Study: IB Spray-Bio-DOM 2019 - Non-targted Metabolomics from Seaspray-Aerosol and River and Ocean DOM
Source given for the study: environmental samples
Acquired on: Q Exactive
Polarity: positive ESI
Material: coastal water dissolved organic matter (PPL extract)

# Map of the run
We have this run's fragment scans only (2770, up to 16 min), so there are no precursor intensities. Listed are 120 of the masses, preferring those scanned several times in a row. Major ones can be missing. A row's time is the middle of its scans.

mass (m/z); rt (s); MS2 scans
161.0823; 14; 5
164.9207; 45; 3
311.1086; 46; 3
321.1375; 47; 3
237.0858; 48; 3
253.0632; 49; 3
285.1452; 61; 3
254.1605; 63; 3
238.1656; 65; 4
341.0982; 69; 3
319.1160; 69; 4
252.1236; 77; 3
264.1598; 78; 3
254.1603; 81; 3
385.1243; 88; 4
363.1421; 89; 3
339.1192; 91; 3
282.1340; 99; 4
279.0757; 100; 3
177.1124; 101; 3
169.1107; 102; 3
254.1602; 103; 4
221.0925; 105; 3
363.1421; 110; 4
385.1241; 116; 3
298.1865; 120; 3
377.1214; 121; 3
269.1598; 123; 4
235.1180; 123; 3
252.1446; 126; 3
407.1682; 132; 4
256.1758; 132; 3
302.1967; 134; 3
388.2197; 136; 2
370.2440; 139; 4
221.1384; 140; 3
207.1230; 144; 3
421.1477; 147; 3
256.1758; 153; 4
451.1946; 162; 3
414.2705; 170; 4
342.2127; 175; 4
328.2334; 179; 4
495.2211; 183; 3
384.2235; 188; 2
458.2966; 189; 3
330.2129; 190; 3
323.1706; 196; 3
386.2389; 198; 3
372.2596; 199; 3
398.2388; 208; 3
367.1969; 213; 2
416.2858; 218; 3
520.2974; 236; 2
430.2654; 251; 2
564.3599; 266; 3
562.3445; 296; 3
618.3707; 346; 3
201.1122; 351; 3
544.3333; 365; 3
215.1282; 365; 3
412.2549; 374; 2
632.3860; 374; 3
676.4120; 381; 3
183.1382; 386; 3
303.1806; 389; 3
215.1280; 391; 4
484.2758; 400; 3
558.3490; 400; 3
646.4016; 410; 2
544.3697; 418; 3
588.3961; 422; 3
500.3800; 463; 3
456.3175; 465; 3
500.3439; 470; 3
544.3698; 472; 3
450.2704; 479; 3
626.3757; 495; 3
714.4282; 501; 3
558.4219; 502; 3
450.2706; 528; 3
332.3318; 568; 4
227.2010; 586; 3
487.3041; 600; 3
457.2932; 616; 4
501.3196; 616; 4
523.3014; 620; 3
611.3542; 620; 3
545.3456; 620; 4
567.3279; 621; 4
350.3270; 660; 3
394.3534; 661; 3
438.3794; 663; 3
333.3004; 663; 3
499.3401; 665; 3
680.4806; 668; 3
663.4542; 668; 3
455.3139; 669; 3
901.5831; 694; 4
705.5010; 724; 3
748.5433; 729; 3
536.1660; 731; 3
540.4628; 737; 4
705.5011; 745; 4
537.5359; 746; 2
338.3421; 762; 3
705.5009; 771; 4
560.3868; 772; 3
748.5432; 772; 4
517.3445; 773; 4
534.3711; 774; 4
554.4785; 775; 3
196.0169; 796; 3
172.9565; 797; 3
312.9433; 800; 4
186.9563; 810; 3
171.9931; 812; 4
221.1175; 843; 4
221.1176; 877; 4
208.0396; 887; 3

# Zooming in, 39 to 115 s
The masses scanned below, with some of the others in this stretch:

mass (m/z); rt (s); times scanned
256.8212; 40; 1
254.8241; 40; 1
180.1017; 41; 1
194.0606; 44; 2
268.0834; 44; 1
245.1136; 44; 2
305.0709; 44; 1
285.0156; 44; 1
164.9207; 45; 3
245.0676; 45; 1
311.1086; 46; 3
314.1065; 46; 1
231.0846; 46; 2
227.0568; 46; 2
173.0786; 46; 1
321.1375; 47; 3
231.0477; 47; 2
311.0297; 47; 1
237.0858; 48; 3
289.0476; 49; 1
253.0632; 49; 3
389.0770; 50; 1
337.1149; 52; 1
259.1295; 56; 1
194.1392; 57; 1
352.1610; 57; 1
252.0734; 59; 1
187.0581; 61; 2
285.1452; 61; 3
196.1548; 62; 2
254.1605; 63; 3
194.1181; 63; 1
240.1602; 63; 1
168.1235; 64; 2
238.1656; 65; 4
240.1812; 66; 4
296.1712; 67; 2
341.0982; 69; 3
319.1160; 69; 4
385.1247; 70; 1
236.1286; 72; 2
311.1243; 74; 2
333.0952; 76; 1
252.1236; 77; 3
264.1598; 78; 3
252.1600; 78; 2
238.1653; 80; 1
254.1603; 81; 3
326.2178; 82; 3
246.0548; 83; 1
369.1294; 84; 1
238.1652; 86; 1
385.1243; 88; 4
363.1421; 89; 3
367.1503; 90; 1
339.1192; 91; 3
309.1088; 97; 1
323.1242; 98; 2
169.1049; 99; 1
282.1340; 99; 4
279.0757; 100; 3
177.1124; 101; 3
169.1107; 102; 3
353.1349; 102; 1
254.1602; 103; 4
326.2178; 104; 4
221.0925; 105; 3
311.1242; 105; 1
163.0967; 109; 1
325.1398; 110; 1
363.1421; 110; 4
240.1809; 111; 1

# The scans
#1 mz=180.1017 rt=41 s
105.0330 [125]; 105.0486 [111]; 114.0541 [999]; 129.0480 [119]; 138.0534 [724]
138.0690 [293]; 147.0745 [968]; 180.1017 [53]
Best ion formula, uncertain: C10H14NO2+. This scan alone may not settle the call. Much of the strong signal is not assigned to this ion.

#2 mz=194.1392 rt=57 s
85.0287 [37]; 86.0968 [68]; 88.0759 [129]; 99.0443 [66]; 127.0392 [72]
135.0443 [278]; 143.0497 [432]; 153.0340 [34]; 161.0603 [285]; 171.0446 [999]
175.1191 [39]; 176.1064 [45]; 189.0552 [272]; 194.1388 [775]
Best ion formula, uncertain: C8H20NO4+. This ion alone may not settle the call. Much of the strong signal is not assigned to this ion.

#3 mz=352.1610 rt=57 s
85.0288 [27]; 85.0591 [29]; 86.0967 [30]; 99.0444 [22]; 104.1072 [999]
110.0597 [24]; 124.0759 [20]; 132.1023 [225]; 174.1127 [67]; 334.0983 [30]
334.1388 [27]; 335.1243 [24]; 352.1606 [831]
Candidate ion formulas, none certain: C14H26NO9+, score 0.71. Low-mass fragments fit 174.1127 C8H16NO3+, 132.1023 C6H14NO2+, 104.1072 C5H14NO+.

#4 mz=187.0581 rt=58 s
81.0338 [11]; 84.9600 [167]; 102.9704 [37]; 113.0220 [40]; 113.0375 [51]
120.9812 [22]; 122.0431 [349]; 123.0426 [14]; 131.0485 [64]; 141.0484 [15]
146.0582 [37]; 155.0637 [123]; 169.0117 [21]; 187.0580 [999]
Composition C6H12NaO5+; not identified further. This scan alone may not settle the call.

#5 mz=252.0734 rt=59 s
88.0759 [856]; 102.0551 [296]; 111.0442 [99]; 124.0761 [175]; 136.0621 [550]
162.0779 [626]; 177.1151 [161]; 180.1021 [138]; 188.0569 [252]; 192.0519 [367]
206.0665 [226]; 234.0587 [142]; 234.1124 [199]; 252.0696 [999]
Composition C9H10N5O4+; not identified further.

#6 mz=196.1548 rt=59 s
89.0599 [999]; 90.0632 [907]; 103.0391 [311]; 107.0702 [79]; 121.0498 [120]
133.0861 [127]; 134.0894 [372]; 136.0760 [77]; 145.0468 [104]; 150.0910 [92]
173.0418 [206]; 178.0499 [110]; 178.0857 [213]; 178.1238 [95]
Best ion formula, uncertain: C8H22NO4+.

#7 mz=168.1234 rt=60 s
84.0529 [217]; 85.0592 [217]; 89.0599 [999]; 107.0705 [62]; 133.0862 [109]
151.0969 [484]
Likely Triethylene glycol, OCCOCCOCCO (C6H14O4, [M+NH4]+). Confidence 0.80. Class: Organooxygen compounds.
Peaks: m/z 151.0969 C6H15O4+ (NH3 lost) | m/z 107.0705 C4H11O3+ (*OCCOCCO) | m/z 89.0599 C4H9O2+ (*CCOCCO)
Candidates for C6H14O4 [M+NH4]+, with the chance of each: Triethylene glycol, OCCOCCOCCO (0.80) | something else (0.20)

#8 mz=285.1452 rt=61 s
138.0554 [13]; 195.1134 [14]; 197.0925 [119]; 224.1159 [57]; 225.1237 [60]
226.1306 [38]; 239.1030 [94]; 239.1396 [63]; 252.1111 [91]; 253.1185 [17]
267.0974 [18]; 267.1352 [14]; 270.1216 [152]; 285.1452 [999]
Likely Palythene, CC=CNC1=C(OC)C(=NCC(=O)O)CC(O)(CO)C1 (C13H20N2O5, [M+H]+). Confidence 0.76. Class: Carboxylic acids and derivatives.
Peaks: m/z 285.1452 precursor | m/z 270.1216 C12H18N2O5+• | m/z 267.1352 C13H19N2O4+ (H2O lost) | m/z 253.1185 C12H17N2O4+ (CH4O lost) | m/z 252.1111 C12H16N2O4+• | m/z 239.1396 C12H19N2O3+ (CH2O2 lost) | m/z 239.1030 C11H15N2O4+ (C2H6O lost) | m/z 226.1306 C11H18N2O3+• | m/z 225.1237 C11H17N2O3+ (*N=C1CC(O)(CO)CC(NC=CC)=C1OC) | m/z 224.1159 C11H16N2O3+• | m/z 197.0925 C9H13N2O3+ (C4H8O2 lost) | m/z 195.1134 C10H15N2O2+ (C3H6O3 lost) | m/z 138.0554 C7H8NO2+
Candidates for C13H20N2O5 [M+H]+, with the chance of each: Palythene, CC=CNC1=C(OC)C(=NCC(=O)O)CC(O)(CO)C1 (0.76) | something else (0.24)

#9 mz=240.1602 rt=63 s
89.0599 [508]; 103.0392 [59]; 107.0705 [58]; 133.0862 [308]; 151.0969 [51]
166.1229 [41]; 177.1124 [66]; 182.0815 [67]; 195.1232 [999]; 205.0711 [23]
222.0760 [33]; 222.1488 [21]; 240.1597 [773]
Best ion formula, uncertain: C13H22NO3+. This scan alone may not settle the call.

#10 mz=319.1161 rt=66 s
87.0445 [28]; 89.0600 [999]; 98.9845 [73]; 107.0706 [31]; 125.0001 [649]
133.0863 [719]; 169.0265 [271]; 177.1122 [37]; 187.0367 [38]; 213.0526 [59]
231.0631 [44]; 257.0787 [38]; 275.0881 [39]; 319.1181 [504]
Candidate ion formulas, none certain: C10H24O9P+, score 0.16. Low-mass fragments fit 89.0600 C4H9O2+.

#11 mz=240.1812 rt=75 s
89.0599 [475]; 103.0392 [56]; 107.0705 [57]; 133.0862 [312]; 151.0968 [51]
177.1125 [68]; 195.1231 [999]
Likely 3,6,9,12-Tetraoxatetradecan-1-ol, CCOCCOCCOCCOCCO (C10H22O5, [M+NH4]+). Confidence 0.73. Class: Organooxygen compounds.
Peaks: m/z 195.1231 C8H19O5+ (C2H7N lost) | m/z 151.0968 C6H15O4+ (*OCCOCCOCCO) | m/z 107.0705 C4H11O3+ (*OCCOCCO) | m/z 103.0392 C4H7O3+ | m/z 89.0599 C4H9O2+
Candidates for C10H22O5 [M+NH4]+, with the chance of each: 3,6,9,12-Tetraoxatetradecan-1-ol, CCOCCOCCOCCOCCO (0.73) | something else (0.27)

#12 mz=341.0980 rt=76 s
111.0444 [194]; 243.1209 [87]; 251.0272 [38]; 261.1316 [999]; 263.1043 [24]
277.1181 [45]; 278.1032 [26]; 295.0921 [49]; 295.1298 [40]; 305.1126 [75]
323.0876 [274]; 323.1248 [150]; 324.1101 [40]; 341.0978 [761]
Best ion formula, uncertain: C10H23NaO9P+. Confidence 0.68.
Peaks: m/z 341.0978 precursor | m/z 323.0876 C10H21NaO8P+ (H2O lost) | m/z 295.0921 C9H21NaO7P+ (CH2O2 lost) | m/z 261.1316 C10H22NaO6+ (HPO3 lost) | m/z 243.1209 C10H20NaO5+ (H3PO4 lost) | m/z 111.0444 C6H7O2+
Candidates for C10H23O9P [M+Na]+, with the chance of each: O=P(O)(O)OCCOCCOCCOCCOCCO (in silico) (0.10) | something else (0.90)

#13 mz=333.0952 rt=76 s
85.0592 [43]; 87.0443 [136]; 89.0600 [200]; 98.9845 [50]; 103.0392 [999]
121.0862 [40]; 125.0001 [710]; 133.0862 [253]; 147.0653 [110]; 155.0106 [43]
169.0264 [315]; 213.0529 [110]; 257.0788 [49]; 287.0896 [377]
Candidate ion formulas, none certain: C15H18NaO7+, score 0.42; C10H22O10P+, score 0.26. Precursor loses CH2O2 to 287.0896. Low-mass fragments fit 147.0653 C6H11O4+, 103.0392 C4H7O3+, 89.0600 C4H9O2+, 87.0443 C4H7O2+.

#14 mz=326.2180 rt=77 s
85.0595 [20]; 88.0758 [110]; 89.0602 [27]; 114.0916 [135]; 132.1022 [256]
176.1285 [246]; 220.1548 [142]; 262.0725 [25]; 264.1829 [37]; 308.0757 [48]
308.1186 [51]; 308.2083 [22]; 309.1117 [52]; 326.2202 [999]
Candidate ion formulas, none certain: C14H32NO7+, score 0.88. Assuming C14H32NO7+: peaks explained: 220.1548 C10H22NO4+, 176.1285 C8H18NO3+, 132.1022 C6H14NO2+, 114.0916 C6H12NO+, 89.0602 C4H9O2+, 88.0758 C4H10NO+.

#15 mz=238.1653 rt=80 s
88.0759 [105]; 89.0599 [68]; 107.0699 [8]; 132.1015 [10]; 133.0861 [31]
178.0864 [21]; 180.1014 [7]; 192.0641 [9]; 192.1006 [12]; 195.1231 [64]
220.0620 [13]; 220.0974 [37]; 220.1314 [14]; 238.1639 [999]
Tentatively 2-[2-[2-[2-(2-aminoethoxy)ethoxy]ethoxy]ethoxy]ethanol, NCCOCCOCCOCCOCCO (C10H23NO5, [M+H]+). Confidence 0.63. Class: Organooxygen compounds.
Peaks: m/z 238.1639 precursor | m/z 195.1231 C8H19O5+ (C2H5N lost) | m/z 132.1015 C6H14NO2+ | m/z 107.0699 C4H11O3+ | m/z 89.0599 C4H9O2+ | m/z 88.0759 C4H10NO+
Candidates for C10H23NO5 [M+H]+, with the chance of each: 2-[2-[2-[2-(2-aminoethoxy)ethoxy]ethoxy]ethoxy]ethanol, NCCOCCOCCOCCOCCO (0.63) | something else (0.37)

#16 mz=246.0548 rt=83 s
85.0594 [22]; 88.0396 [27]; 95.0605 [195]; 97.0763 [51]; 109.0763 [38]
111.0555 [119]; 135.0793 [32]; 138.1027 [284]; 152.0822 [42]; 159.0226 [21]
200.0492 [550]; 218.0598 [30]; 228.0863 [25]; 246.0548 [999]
Best ion formula, uncertain: C8H12N3O4S+. This scan alone may not settle the call. Confidence 0.88.
Peaks: m/z 246.0548 precursor | m/z 218.0598 C7H12N3O3S+ (CO lost) | m/z 200.0492 C7H10N3O2S+ (CH2O2 lost) | m/z 152.0822 C7H10N3O+ (CH2O3S lost) | m/z 138.1027 C7H12N3+ | m/z 111.0555 C5H7N2O+ | m/z 109.0763 C6H9N2+ | m/z 97.0763 C5H9N2+ | m/z 95.0605 C5H7N2+ | m/z 88.0396 C3H6NO2+

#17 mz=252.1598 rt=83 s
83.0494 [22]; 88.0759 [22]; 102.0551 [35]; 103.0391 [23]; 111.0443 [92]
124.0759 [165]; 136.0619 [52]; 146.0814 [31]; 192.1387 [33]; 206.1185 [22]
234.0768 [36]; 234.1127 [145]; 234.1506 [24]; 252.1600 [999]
Best ion formula, uncertain: C14H22NO3+. Confidence 0.69.
Peaks: m/z 252.1600 precursor | m/z 206.1185 C12H16NO2+ (C2H6O lost) | m/z 192.1387 C12H18NO+ (C2H4O2 lost) | m/z 146.0814 C6H12NO3+ | m/z 124.0759 C7H10NO+ | m/z 111.0443 C6H7O2+ | m/z 103.0391 C4H7O3+ | m/z 102.0551 C4H8NO2+ | m/z 88.0759 C4H10NO+ | m/z 83.0494 C5H7O+

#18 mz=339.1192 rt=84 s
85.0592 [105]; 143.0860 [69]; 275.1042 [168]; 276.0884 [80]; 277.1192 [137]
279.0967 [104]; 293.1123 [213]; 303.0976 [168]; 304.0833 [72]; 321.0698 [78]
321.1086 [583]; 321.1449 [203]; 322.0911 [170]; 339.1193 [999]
C15H19N2O7+; most likely C15H18N2O7 as [M+H]+. No structure assigned.

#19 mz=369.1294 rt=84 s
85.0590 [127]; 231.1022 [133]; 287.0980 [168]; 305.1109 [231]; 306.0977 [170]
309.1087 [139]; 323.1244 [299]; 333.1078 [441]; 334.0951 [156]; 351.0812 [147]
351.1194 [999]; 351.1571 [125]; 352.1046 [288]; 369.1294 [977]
Composition C16H21N2O8+; not identified further. This scan alone may not settle the call. Confidence 0.90.
Peaks: m/z 369.1294 precursor | m/z 351.1194 C16H19N2O7+ (H2O lost) | m/z 333.1078 C16H17N2O6+ (2 H2O lost) | m/z 323.1244 C15H19N2O6+ (CH2O2 lost) | m/z 309.1087 C14H17N2O6+ (C2H4O2 lost) | m/z 306.0977 C15H16NO6+ (CH5NO2 lost) | m/z 305.1109 C12H19NO8+• | m/z 231.1022 C14H15O3+

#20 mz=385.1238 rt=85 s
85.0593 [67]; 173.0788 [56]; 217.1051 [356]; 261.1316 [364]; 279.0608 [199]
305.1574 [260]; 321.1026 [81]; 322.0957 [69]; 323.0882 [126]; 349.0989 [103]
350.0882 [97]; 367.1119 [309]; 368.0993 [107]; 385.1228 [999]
C12H27NaO10P+; most likely C12H27O10P as [M+Na]+. No structure assigned. This scan alone may not settle the call. Confidence 0.75.
Peaks: m/z 385.1228 precursor | m/z 323.0882 C10H21NaO8P+ (C2H6O2 lost) | m/z 305.1574 C12H26NaO7+ (HPO3 lost) | m/z 279.0608 C8H17NaO7P+ | m/z 261.1316 C10H22NaO6+ | m/z 217.1051 C8H18NaO5+ | m/z 173.0788 C6H14NaO4+
Candidates for C12H27O10P [M+Na]+, with the chance of each: hexaethylene glycol monophosphate, O=P(O)(O)OCCOCCOCCOCCOCCOCCO (0.24) | bis[2-[2-(2-hydroxyethoxy)ethoxy]ethyl] hydrogen phosphate, O=P(O)(OCCOCCOCCO)OCCOCCOCCO (0.13) | tris[2-(2-hydroxyethoxy)ethyl] phosphate, O=P(OCCOCCO)(OCCOCCO)OCCOCCO (0.05) | something else (0.58)

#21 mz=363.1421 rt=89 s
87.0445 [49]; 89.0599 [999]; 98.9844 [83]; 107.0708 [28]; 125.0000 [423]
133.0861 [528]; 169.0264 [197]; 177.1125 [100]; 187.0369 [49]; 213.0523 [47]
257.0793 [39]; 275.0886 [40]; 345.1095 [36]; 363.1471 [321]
Comes out with scan 20, and together they fit one molecule, C12H27O10P, as [M+Na]+ there and [M+H]+ here. Tentatively hexaethylene glycol monophosphate, O=P(O)(O)OCCOCCOCCOCCOCCOCCO (C12H27O10P, [M+H]+). Confidence 0.65. Class: Organic phosphoric acids and derivatives.
Peaks: m/z 213.0523 C6H14O6P+ | m/z 187.0369 C4H12O6P+ | m/z 169.0264 C4H10O5P+ | m/z 125.0000 C2H6O4P+ | m/z 98.9844 H4O4P+ | m/z 89.0599 C4H9O2+ | m/z 87.0445 C4H7O2+
Candidates for C12H27O10P [M+H]+, with the chance of each: hexaethylene glycol monophosphate, O=P(O)(O)OCCOCCOCCOCCOCCOCCO (0.65) | bis[2-[2-(2-hydroxyethoxy)ethoxy]ethyl] hydrogen phosphate, O=P(O)(OCCOCCOCCO)OCCOCCOCCO (0.11) | something else (0.24)

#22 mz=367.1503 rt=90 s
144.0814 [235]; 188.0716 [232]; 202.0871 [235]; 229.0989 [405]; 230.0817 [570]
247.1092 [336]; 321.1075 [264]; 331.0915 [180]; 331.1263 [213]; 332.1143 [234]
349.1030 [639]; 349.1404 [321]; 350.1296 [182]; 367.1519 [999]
Composition C17H23N2O7+; not identified further. Confidence 1.00.
Peaks: m/z 367.1519 precursor | m/z 349.1404 C17H21N2O6+ (H2O lost) | m/z 332.1143 C17H18NO6+ (H2O + NH3 lost) | m/z 230.0817 C13H12NO3+ | m/z 202.0871 C12H12NO2+ | m/z 188.0716 C11H10NO2+ | m/z 144.0814 C10H10N+

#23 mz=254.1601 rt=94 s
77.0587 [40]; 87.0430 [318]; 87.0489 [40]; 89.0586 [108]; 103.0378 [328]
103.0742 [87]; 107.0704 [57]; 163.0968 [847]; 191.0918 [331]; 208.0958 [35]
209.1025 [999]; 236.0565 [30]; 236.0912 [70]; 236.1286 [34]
C10H24NO6+; most likely C10H20O6 as [M+NH4]+. No structure assigned. Confidence 0.78.
Peaks: m/z 209.1025 C8H17O6+ (C2H7N lost) | m/z 191.0918 C8H15O5+ | m/z 163.0968 C7H15O4+ (C3H9NO2 lost) | m/z 107.0704 C4H11O3+

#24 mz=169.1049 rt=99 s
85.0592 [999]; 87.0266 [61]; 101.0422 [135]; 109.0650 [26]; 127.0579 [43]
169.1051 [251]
Composition C10H17S+; not identified further. This scan alone may not settle the call. Much of the strong signal is not assigned to this ion.

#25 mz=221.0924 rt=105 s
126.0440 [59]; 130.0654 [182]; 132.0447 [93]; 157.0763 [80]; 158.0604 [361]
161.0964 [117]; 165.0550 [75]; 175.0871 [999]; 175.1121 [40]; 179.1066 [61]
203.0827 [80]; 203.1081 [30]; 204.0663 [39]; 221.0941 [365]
Tentatively Oxindolylalanine, NC(CC1C(=O)Nc2ccccc21)C(=O)O (C11H12N2O3, [M+H]+). Confidence 0.62.
Peaks: m/z 221.0941 precursor | m/z 203.0827 C11H11N2O2+ (H2O lost) | m/z 175.0871 C10H11N2O+ (CH2O2 lost) | m/z 165.0550 C9H9O3+ (C2H4N2 lost) | m/z 158.0604 C10H8NO+ (CH5NO2 lost) | m/z 157.0763 C10H9N2+ (CH2O2 + H2O lost) | m/z 132.0447 C8H6NO+ (C3H7NO2 lost) | m/z 130.0654 C9H8N+ (C2H5NO3 lost)
Candidates for C11H12N2O3 [M+H]+, with the chance of each: Oxindolylalanine, NC(CC1C(=O)Nc2ccccc21)C(=O)O (0.62) | O=C(O)C1CC2c3ccccc3NOC2N1 (0.04) | 2-(3-amino-2-oxo-3,4-dihydro-1H-quinolin-4-yl)acetic acid, NC1C(=O)Nc2ccccc2C1CC(=O)O (0.04) | O=C(O)C1CC2(O)c3ccccc3NC2N1 (0.03) | something else (0.27)

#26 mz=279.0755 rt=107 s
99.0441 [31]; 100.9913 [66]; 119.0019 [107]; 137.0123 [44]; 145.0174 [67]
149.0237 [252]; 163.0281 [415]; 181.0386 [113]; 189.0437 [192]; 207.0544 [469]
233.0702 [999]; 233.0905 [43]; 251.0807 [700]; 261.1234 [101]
Likely metal adduct ion. Confidence 0.60.

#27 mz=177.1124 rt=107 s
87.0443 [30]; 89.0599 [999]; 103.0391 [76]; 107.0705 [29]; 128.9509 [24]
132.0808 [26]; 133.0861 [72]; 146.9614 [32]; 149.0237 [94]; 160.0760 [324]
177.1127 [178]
Composition C8H17O4+; not identified further. Confidence 0.91.
Peaks: m/z 103.0391 C4H7O3+ (C4H10O lost) | m/z 89.0599 C4H9O2+ (C4H8O2 lost)

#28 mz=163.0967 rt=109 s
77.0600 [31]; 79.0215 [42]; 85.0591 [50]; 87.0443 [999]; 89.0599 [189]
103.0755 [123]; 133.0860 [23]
Composition C7H15O4+; not identified further. Confidence 1.00.
Peaks: m/z 103.0755 C5H11O2+ (C2H4O2 lost) | m/z 89.0599 C4H9O2+ (C3H6O2 lost) | m/z 87.0443 C4H7O2+ (C3H8O2 lost)

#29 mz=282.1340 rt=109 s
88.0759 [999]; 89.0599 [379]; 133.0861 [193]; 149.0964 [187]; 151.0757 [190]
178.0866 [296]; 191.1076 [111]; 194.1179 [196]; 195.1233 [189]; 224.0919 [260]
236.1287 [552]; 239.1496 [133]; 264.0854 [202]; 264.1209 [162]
C14H20NO5+; most likely C14H19NO5 as [M+H]+. No structure assigned. Confidence 0.96.
Peaks: m/z 236.1287 C13H18NO3+ (CH2O2 lost) | m/z 224.0919 C11H14NO4+ (C3H6O lost) | m/z 194.1179 C11H16NO2+ (C3H4O3 lost) | m/z 191.1076 C12H15O2+ (C2H5NO3 lost) | m/z 178.0866 C10H12NO2+ | m/z 151.0757 C9H11O2+ | m/z 149.0964 C10H13O+ | m/z 89.0599 C4H9O2+ | m/z 88.0759 C4H10NO+

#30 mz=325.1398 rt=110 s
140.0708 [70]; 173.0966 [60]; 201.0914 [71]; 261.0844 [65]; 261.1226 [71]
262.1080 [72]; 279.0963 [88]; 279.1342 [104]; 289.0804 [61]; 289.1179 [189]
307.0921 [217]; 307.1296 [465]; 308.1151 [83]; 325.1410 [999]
C15H21N2O6+; most likely C15H20N2O6 as [M+H]+. No structure assigned. Confidence 0.73.
Peaks: m/z 325.1410 precursor | m/z 307.1296 C15H19N2O5+ (H2O lost) | m/z 289.1179 C15H17N2O4+ (2 H2O lost) | m/z 279.1342 C14H19N2O4+ (CH2O2 lost) | m/z 262.1080 C14H16NO4+ (CH5NO2 lost) | m/z 201.0914 C13H13O2+ | m/z 173.0966 C12H13O+ | m/z 140.0708 C7H10NO2+

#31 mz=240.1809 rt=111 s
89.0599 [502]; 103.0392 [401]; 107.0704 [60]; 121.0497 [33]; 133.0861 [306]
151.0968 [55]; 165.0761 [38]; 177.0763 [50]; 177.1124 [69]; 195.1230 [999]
C10H26NO5+; most likely C10H22O5 as [M+NH4]+. No structure assigned. Confidence 0.93. Class: Organooxygen compounds.
Peaks: m/z 195.1230 C8H19O5+ (C2H7N lost) | m/z 151.0968 C6H15O4+ (C4H11NO lost) | m/z 107.0704 C4H11O3+ | m/z 103.0392 C4H7O3+ | m/z 89.0599 C4H9O2+
Candidates for C10H22O5 [M+NH4]+, with the chance of each: 3,6,9,12-Tetraoxatetradecan-1-ol, CCOCCOCCOCCOCCO (0.43) | something else (0.57)

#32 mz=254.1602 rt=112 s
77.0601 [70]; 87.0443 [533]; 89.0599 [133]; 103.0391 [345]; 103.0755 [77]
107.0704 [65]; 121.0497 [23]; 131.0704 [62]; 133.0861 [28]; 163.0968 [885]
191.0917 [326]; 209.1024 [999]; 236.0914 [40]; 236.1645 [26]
C10H24NO6+; most likely C10H20O6 as [M+NH4]+. No structure assigned. Confidence 0.96.
Peaks: m/z 209.1024 C8H17O6+ (C2H7N lost) | m/z 191.0917 C8H15O5+ | m/z 163.0968 C7H15O4+ (C3H9NO2 lost) | m/z 131.0704 C6H11O3+ | m/z 107.0704 C4H11O3+ | m/z 103.0755 C5H11O2+ | m/z 103.0391 C4H7O3+ | m/z 89.0599 C4H9O2+ | m/z 87.0443 C4H7O2+ | m/z 77.0601 C3H9O2+
Candidates for C10H20O6 [M+NH4]+, with the chance of each: ethyl 2-[2-[2-(2-hydroxyethoxy)ethoxy]ethoxy]acetate, CCOC(=O)COCCOCCOCCO (0.23) | something else (0.77)

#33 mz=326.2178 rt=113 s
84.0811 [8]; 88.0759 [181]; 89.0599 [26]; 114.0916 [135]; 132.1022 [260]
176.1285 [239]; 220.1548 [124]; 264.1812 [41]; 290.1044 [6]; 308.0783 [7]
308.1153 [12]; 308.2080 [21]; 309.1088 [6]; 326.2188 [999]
Composition C14H32NO7+; not identified further. Confidence 0.98.
Peaks: m/z 326.2188 precursor | m/z 308.2080 C14H30NO6+ (H2O lost) | m/z 264.1812 C12H26NO5+ (C2H6O2 lost) | m/z 220.1548 C10H22NO4+ | m/z 176.1285 C8H18NO3+ | m/z 132.1022 C6H14NO2+ | m/z 114.0916 C6H12NO+ | m/z 89.0599 C4H9O2+ | m/z 88.0759 C4H10NO+

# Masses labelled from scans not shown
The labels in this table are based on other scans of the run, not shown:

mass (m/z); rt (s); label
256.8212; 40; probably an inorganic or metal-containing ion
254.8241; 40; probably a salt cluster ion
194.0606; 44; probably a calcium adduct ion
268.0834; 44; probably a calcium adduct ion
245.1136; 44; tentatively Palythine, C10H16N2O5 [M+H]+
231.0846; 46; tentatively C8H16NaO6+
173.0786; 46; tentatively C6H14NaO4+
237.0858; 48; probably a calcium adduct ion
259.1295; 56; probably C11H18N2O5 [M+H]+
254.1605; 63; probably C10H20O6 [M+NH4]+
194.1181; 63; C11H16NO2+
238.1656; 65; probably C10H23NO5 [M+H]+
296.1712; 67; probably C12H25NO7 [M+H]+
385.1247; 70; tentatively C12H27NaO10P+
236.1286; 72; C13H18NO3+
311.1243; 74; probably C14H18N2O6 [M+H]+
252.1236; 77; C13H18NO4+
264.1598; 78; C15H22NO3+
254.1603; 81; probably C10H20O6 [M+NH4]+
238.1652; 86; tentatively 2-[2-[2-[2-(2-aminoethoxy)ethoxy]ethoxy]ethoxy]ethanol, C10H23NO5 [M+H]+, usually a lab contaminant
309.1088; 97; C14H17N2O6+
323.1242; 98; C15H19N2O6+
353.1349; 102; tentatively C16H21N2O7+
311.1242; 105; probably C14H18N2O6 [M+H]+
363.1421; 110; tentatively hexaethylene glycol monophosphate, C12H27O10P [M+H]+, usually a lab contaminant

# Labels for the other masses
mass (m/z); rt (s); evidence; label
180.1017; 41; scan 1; tentatively C10H14NO2+ (the spectrum may be mixed)
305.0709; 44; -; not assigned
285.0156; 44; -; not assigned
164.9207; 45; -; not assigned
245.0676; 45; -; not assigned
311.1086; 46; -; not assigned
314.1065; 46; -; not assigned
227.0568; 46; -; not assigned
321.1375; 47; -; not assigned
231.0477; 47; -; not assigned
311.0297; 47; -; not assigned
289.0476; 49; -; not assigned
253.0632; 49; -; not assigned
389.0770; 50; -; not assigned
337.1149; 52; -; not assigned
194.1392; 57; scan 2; tentatively C8H20NO4+ (the spectrum may be mixed)
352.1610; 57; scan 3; not assigned
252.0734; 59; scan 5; probably C9H10N5O4+
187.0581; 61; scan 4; probably C6H12NaO5+
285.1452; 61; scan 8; likely Palythene, C13H20N2O5 [M+H]+
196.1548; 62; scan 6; tentatively C8H22NO4+
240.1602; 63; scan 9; tentatively C13H22NO3+
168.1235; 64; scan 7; likely Triethylene glycol, C6H14O4 [M+NH4]+, usually a lab contaminant
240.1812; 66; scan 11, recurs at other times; likely 3,6,9,12-Tetraoxatetradecan-1-ol, C10H22O5 [M+NH4]+, usually a lab contaminant (perhaps background, or a peak's tail)
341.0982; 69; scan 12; tentatively C10H23NaO9P+
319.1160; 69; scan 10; not assigned
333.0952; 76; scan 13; not assigned
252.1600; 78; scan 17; tentatively C14H22NO3+
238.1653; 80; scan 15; tentatively 2-[2-[2-[2-(2-aminoethoxy)ethoxy]ethoxy]ethoxy]ethanol, C10H23NO5 [M+H]+, usually a lab contaminant
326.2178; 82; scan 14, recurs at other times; not assigned (perhaps background, or a peak's tail)
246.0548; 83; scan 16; tentatively C8H12N3O4S+
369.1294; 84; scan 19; probably C16H21N2O8+
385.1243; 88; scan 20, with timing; probably [M+Na]+ of the molecule that gives 363.1421 (tentatively hexaethylene glycol monophosphate), usually a lab contaminant
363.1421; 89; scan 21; tentatively hexaethylene glycol monophosphate, C12H27O10P [M+H]+, usually a lab contaminant
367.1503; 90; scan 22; C17H23N2O7+
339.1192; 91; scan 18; probably C15H18N2O7 [M+H]+
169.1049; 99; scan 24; probably C10H17S+ (the spectrum may be mixed)
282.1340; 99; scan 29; probably C14H19NO5 [M+H]+
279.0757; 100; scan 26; probably a metal adduct ion
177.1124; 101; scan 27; C8H17O4+
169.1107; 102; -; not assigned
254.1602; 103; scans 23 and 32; probably C10H20O6 [M+NH4]+, in a PEG-type series, so probably a contaminant
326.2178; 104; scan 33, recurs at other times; C14H32NO7+ (perhaps background, or a peak's tail)
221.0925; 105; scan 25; tentatively Oxindolylalanine, C11H12N2O3 [M+H]+
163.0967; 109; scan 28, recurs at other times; C7H15O4+ (perhaps background, or a peak's tail)
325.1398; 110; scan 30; probably C15H20N2O6 [M+H]+
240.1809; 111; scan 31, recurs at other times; probably C10H22O5 [M+NH4]+ (perhaps background, or a peak's tail)

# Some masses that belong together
- At 89 s, 2 masses probably come from one molecule, tentatively hexaethylene glycol monophosphate (C12H27O10P), usually a lab contaminant: 363.1421 [M+H]+ and 385.1243 [M+Na]+.